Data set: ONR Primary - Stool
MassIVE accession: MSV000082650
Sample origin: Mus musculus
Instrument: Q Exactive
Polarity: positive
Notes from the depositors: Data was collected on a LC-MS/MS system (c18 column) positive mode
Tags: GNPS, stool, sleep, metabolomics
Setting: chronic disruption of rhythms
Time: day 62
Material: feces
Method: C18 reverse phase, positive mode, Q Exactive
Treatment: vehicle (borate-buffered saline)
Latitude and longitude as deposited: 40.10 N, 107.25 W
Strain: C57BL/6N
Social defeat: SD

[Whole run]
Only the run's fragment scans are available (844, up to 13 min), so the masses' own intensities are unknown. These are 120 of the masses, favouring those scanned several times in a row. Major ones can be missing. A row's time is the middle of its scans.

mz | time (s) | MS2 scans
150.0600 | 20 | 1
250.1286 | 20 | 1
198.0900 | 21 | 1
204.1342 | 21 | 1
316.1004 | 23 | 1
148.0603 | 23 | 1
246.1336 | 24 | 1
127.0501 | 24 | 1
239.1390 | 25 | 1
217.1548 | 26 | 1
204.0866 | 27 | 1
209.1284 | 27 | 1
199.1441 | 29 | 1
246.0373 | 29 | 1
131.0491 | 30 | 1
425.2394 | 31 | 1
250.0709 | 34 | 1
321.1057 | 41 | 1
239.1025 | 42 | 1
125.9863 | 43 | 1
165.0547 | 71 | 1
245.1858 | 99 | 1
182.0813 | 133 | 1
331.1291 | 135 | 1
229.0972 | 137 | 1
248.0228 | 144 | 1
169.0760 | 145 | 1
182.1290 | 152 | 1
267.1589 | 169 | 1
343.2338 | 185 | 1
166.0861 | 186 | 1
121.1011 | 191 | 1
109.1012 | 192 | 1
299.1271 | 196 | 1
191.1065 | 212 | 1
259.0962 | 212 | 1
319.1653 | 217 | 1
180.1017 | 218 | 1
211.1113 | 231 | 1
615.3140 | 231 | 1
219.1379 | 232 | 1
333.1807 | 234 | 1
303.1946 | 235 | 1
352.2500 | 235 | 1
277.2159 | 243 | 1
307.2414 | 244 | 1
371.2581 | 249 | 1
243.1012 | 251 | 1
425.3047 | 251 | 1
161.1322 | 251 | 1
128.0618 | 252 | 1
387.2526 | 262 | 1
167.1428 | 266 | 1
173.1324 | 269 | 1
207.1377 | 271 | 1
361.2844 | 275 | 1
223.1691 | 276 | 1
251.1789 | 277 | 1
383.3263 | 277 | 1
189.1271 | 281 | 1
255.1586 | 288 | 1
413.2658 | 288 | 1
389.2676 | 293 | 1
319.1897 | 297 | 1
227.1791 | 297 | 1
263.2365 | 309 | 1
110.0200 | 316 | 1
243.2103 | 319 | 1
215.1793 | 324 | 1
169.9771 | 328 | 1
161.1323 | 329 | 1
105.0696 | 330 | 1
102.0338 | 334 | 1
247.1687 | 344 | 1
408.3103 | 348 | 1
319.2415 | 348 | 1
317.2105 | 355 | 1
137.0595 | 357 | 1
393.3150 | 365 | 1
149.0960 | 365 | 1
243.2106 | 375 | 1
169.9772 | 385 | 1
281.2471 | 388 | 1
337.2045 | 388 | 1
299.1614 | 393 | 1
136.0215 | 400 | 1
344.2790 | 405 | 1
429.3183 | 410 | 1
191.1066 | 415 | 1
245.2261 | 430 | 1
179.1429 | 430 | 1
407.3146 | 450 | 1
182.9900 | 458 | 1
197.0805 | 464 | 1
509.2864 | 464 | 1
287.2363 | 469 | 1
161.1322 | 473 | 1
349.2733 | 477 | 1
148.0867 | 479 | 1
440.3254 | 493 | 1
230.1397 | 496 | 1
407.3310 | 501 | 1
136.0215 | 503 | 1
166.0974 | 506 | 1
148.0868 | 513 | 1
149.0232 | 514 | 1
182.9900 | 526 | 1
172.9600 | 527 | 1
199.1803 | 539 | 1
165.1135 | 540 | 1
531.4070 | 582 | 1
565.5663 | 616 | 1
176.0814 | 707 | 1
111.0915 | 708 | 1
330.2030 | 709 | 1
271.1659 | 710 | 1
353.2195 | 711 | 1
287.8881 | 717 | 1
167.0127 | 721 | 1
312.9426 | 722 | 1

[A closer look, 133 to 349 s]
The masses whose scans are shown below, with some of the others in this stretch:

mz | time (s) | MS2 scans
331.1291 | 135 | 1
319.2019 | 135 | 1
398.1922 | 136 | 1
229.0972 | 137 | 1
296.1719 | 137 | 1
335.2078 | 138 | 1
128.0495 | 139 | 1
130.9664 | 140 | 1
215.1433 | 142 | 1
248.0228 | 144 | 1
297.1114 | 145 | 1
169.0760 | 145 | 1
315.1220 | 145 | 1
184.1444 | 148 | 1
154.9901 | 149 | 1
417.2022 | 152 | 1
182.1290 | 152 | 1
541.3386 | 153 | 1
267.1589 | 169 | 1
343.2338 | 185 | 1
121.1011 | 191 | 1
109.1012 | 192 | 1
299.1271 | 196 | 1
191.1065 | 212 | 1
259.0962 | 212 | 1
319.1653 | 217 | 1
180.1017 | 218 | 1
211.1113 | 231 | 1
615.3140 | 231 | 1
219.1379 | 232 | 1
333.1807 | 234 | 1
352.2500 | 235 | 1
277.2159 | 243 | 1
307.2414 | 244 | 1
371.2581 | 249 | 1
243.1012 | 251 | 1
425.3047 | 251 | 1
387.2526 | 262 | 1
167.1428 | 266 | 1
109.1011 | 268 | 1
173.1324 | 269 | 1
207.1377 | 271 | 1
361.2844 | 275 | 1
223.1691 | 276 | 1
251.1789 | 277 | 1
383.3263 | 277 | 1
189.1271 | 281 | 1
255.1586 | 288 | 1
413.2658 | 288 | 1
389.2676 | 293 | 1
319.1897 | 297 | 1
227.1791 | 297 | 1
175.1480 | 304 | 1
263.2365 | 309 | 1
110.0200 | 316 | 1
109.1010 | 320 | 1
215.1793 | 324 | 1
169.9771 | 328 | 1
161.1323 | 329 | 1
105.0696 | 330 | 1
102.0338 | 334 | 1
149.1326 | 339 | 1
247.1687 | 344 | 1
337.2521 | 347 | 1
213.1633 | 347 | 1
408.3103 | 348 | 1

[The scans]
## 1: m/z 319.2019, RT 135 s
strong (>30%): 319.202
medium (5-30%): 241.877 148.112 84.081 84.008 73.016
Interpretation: Ion formula probably C18H27N2O3+. A better scan would help confirm this. Confidence 0.69.
Annotated peaks:
319.202: C18H27N2O3+ (precursor)
148.112: C10H14N+
84.081: C5H10N+
84.008: C3H2NO2+

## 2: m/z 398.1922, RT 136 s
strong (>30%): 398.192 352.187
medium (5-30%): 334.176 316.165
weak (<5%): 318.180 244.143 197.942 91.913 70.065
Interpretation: Ion formula probably C18H28N3O7+. Confidence 0.64.
Annotated peaks:
398.192: C18H28N3O7+ (precursor)
352.187: C17H26N3O5+
334.176: C17H24N3O4+
318.180: C17H24N3O3+
316.165: C17H22N3O3+
70.065: C4H8N+

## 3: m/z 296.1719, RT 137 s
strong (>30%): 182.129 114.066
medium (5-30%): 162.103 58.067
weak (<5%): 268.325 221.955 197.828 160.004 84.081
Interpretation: Small ions: 114.066 C4H8N3O+. Ranked ion formulas (unconfirmed): C13H22N5O3+ 0.35. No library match.

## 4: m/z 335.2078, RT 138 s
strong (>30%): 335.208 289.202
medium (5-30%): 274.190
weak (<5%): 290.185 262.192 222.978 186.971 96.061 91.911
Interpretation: Neutral losses: CH2O2 to 289.202. Ranked ion formulas (unconfirmed): C17H27N4O3+ 0.89. The first would be C17H26N4O3 as [M+H]+. If C17H27N4O3+: fragments: 290.185 C16H24N3O2+, 289.202 C16H25N4O+, 274.190 C16H24N3O+. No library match.

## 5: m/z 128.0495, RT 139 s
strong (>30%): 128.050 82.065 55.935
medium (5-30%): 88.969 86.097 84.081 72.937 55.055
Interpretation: The ion is C9H6N+. This ion alone may not settle the call. Much of the strong signal is not assigned to this ion.

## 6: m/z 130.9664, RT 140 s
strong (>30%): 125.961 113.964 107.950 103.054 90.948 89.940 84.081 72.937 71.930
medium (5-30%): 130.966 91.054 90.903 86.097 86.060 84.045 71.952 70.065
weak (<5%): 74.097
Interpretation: Reads as inorganic or metal-containing ion. Confidence 0.80.

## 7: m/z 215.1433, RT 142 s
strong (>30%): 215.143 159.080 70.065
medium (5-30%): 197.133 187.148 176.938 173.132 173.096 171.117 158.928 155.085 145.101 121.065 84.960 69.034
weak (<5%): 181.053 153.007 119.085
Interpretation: Neutral losses: H2O to 197.133, CO to 187.148, C3H6 to 173.096, C4H8 to 159.080. Small ions: 173.132 C13H17+, 171.117 C13H15+, 155.085 C12H11+, 145.101 C11H13+, 121.065 C8H9O+, 119.085 C9H11+, 69.034 C4H5O+. Formula: undetermined. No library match.

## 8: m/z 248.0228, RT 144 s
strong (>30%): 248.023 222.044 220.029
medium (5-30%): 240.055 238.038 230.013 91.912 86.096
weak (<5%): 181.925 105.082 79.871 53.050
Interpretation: Reads as calcium adduct ion (CaC10H10NO4+). Confidence 0.82.

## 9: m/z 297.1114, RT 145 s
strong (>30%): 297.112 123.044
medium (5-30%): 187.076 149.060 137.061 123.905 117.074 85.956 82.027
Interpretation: C18H17O4+; most likely C18H16O4 as [M+H]+. No structure assigned. Confidence 0.70.
Annotated peaks:
297.112: C18H17O4+ (precursor)
187.076: C12H11O2+
149.060: C9H9O2+
137.061: C8H9O2+
123.044: C7H7O2+
Candidates for C18H16O4 [M+H]+, with the chance of each:
5,6,6a,7-tetrahydrobenzo[a]anthracene-3,4,9,10-tetrol, Oc1cc2c(cc1O)CC1CCc3c(ccc(O)c3O)C1=C2 40%
5,6,11,12-tetrahydrotetracene-1,4,7,10-tetrol, Oc1ccc(O)c2c1CC1=C(C2)Cc2c(O)ccc(O)c2C1 5%
not listed 55%

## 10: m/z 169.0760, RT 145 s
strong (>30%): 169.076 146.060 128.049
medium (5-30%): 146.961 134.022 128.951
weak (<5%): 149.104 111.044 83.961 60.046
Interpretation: Reads as calcium adduct ion (CaC5H13N4+). Confidence 0.74.

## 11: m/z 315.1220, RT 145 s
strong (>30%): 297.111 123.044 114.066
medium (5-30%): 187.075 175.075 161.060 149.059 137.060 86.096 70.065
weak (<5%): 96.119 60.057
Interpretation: Ion formula probably C18H19O5+. This ion alone may not settle the call. Confidence 0.84.
Annotated peaks:
297.111: C18H17O4+
187.075: C12H11O2+
175.075: C11H11O2+
161.060: C10H9O2+
149.059: C9H9O2+
137.060: C8H9O2+
123.044: C7H7O2+

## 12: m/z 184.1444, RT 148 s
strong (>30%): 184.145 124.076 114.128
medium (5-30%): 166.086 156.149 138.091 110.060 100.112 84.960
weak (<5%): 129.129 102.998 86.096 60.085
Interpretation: C9H18N3O+; most likely C9H17N3O as [M+H]+. No structure assigned. Confidence 0.85. Class: Carboxylic acids and derivatives.
Annotated peaks:
184.145: C9H18N3O+ (precursor)
156.149: C8H18N3+
138.091: C8H12NO+
124.076: C7H10NO+
114.128: C7H16N+
110.060: C6H8NO+
100.112: C6H14N+
86.096: C5H12N+
Candidates for C9H17N3O [M+H]+, with the chance of each:
CCCCCC1C(=O)N=C(N)N1C (in silico) 16%
not listed 84%

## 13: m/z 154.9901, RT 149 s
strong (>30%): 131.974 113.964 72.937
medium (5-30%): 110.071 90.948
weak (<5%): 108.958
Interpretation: Reads as inorganic or metal-containing ion. Confidence 0.80.

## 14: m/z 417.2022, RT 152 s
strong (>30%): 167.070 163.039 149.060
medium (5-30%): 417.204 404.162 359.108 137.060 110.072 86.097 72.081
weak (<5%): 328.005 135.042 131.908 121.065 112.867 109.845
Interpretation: Small ions: 137.060 C8H9O2+, 86.097 C5H12N+, 72.081 C4H10N+. Ranked ion formulas (unconfirmed): C22H29N2O6+ 0.43. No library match.

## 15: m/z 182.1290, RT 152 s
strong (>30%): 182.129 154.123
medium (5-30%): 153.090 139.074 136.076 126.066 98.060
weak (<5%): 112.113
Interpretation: C9H16N3O+; most likely C9H15N3O as [M+H]+. No structure assigned. A better scan would help confirm this. Confidence 0.79.
Annotated peaks:
182.129: C9H16N3O+ (precursor)
153.090: C7H11N3O+•
139.074: C6H9N3O+•
136.076: C8H10NO+
126.066: C5H8N3O+
112.113: C7H14N+
98.060: C5H8NO+

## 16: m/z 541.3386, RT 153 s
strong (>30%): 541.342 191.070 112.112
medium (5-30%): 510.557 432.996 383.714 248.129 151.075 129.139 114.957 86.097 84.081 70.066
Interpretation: C30H45N4O5+; most likely C30H44N4O5 as [M+H]+. No structure assigned. A better scan would help confirm this. Confidence 0.83.
Annotated peaks:
541.342: C30H45N4O5+ (precursor)
248.129: C14H18NO3+
191.070: C11H11O3+
151.075: C9H11O2+
129.139: C7H17N2+
112.112: C7H14N+
86.097: C5H12N+
84.081: C5H10N+
70.066: C4H8N+

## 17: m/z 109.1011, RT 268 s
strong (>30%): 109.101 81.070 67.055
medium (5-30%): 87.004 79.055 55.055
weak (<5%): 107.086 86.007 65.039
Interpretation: The ion is C8H13+. Confidence 1.00.
Annotated peaks:
109.101: C8H13+ (precursor)
81.070: C6H9+
79.055: C6H7+
67.055: C5H7+
55.055: C4H7+

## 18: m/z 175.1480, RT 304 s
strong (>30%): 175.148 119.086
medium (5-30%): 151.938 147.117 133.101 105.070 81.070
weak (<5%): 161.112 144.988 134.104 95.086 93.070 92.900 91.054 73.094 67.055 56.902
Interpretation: The ion is C13H19+. Confidence 1.00.
Annotated peaks:
175.148: C13H19+ (precursor)
147.117: C11H15+
133.101: C10H13+
119.086: C9H11+
105.070: C8H9+
95.086: C7H11+
93.070: C7H9+
91.054: C7H7+
81.070: C6H9+
67.055: C5H7+

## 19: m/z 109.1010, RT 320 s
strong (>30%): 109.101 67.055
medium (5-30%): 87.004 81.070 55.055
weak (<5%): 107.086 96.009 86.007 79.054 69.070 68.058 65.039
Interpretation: The ion is C8H13+. Confidence 1.00.
Annotated peaks:
109.101: C8H13+ (precursor)
81.070: C6H9+
79.054: C6H7+
67.055: C5H7+
55.055: C4H7+

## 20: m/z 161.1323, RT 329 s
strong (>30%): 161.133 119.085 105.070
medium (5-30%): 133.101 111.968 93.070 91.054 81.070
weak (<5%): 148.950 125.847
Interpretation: The ion is C12H17+. Confidence 1.00.
Annotated peaks:
161.133: C12H17+ (precursor)
133.101: C10H13+
119.085: C9H11+
105.070: C8H9+
93.070: C7H9+
91.054: C7H7+
81.070: C6H9+

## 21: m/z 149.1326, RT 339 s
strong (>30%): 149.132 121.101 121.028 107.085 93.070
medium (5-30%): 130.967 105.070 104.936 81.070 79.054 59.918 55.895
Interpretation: The ion is C11H17+. Confidence 1.00.
Annotated peaks:
149.132: C11H17+ (precursor)
121.101: C9H13+
107.085: C8H11+
105.070: C8H9+
93.070: C7H9+
81.070: C6H9+
79.054: C6H7+

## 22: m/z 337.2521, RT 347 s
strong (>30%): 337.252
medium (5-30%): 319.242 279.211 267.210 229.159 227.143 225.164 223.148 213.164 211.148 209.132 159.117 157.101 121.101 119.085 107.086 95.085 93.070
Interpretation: The ion is C24H33O+. Confidence 0.99.
Annotated peaks:
337.252: C24H33O+ (precursor)
319.242: C24H31+
279.211: C21H27+
267.210: C20H27+
229.159: C16H21O+
227.143: C16H19O+
225.164: C17H21+
223.148: C17H19+
213.164: C16H21+
211.148: C16H19+
209.132: C16H17+
159.117: C12H15+
157.101: C12H13+
121.101: C9H13+
119.085: C9H11+
107.086: C8H11+
95.085: C7H11+
93.070: C7H9+

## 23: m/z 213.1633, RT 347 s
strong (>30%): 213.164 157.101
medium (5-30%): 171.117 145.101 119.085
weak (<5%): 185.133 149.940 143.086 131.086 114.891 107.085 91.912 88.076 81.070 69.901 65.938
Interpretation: The ion is C16H21+. Possibly formed in the source. Confidence 1.00.
Annotated peaks:
213.164: C16H21+ (precursor)
185.133: C14H17+
171.117: C13H15+
157.101: C12H13+
145.101: C11H13+
143.086: C11H11+
131.086: C10H11+
119.085: C9H11+
107.085: C8H11+
81.070: C6H9+

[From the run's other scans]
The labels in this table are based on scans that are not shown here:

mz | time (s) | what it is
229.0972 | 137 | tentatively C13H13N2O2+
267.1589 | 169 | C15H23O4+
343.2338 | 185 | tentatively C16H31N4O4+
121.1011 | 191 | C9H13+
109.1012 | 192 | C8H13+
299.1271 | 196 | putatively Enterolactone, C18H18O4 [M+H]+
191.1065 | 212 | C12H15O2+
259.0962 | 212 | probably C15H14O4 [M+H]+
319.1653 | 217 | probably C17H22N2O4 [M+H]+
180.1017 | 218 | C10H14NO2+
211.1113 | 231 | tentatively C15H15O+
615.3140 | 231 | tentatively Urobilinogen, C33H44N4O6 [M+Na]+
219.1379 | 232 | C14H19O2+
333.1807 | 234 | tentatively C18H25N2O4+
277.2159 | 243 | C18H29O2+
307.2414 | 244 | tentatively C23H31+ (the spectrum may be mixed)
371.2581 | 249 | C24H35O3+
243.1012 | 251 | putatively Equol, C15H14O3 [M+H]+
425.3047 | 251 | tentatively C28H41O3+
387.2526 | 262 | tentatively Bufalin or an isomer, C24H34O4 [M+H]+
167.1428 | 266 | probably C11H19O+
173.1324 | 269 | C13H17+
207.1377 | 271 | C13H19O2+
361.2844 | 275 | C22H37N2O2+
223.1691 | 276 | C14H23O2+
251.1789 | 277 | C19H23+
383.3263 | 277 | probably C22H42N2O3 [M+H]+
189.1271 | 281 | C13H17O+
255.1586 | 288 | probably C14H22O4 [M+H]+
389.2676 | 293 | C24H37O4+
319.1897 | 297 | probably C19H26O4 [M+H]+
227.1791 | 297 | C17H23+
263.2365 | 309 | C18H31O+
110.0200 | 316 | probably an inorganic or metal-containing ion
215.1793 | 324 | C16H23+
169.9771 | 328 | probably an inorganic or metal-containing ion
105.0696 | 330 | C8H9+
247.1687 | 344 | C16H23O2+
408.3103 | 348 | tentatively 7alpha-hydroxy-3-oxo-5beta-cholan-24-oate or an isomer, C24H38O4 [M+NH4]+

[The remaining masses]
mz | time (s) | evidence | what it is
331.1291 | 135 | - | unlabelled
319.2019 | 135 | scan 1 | tentatively C18H27N2O3+
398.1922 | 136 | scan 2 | tentatively C18H28N3O7+
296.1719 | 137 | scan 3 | unlabelled
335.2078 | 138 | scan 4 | unlabelled
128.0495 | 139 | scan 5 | probably C9H6N+ (the spectrum may be mixed)
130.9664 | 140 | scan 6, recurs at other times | probably an inorganic or metal-containing ion (perhaps background, or a peak's tail)
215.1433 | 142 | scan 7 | unlabelled
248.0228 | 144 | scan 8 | probably a calcium adduct ion
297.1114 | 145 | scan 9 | probably C18H16O4 [M+H]+
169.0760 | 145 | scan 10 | probably a calcium adduct ion
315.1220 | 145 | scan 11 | tentatively C18H19O5+
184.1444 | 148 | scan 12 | probably C9H17N3O [M+H]+
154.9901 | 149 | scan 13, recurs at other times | probably an inorganic or metal-containing ion (perhaps background, or a peak's tail)
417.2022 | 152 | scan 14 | unlabelled
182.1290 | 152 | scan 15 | probably C9H15N3O [M+H]+
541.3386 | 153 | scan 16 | probably C30H44N4O5 [M+H]+
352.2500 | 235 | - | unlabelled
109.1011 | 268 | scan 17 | C8H13+
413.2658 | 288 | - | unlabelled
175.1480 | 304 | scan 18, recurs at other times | C13H19+ (perhaps background, or a peak's tail)
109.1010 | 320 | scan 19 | C8H13+
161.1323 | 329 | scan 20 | C12H17+
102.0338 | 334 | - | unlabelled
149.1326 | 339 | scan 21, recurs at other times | C11H17+ (perhaps background, or a peak's tail)
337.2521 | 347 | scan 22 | C24H33O+
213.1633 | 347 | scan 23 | C16H21+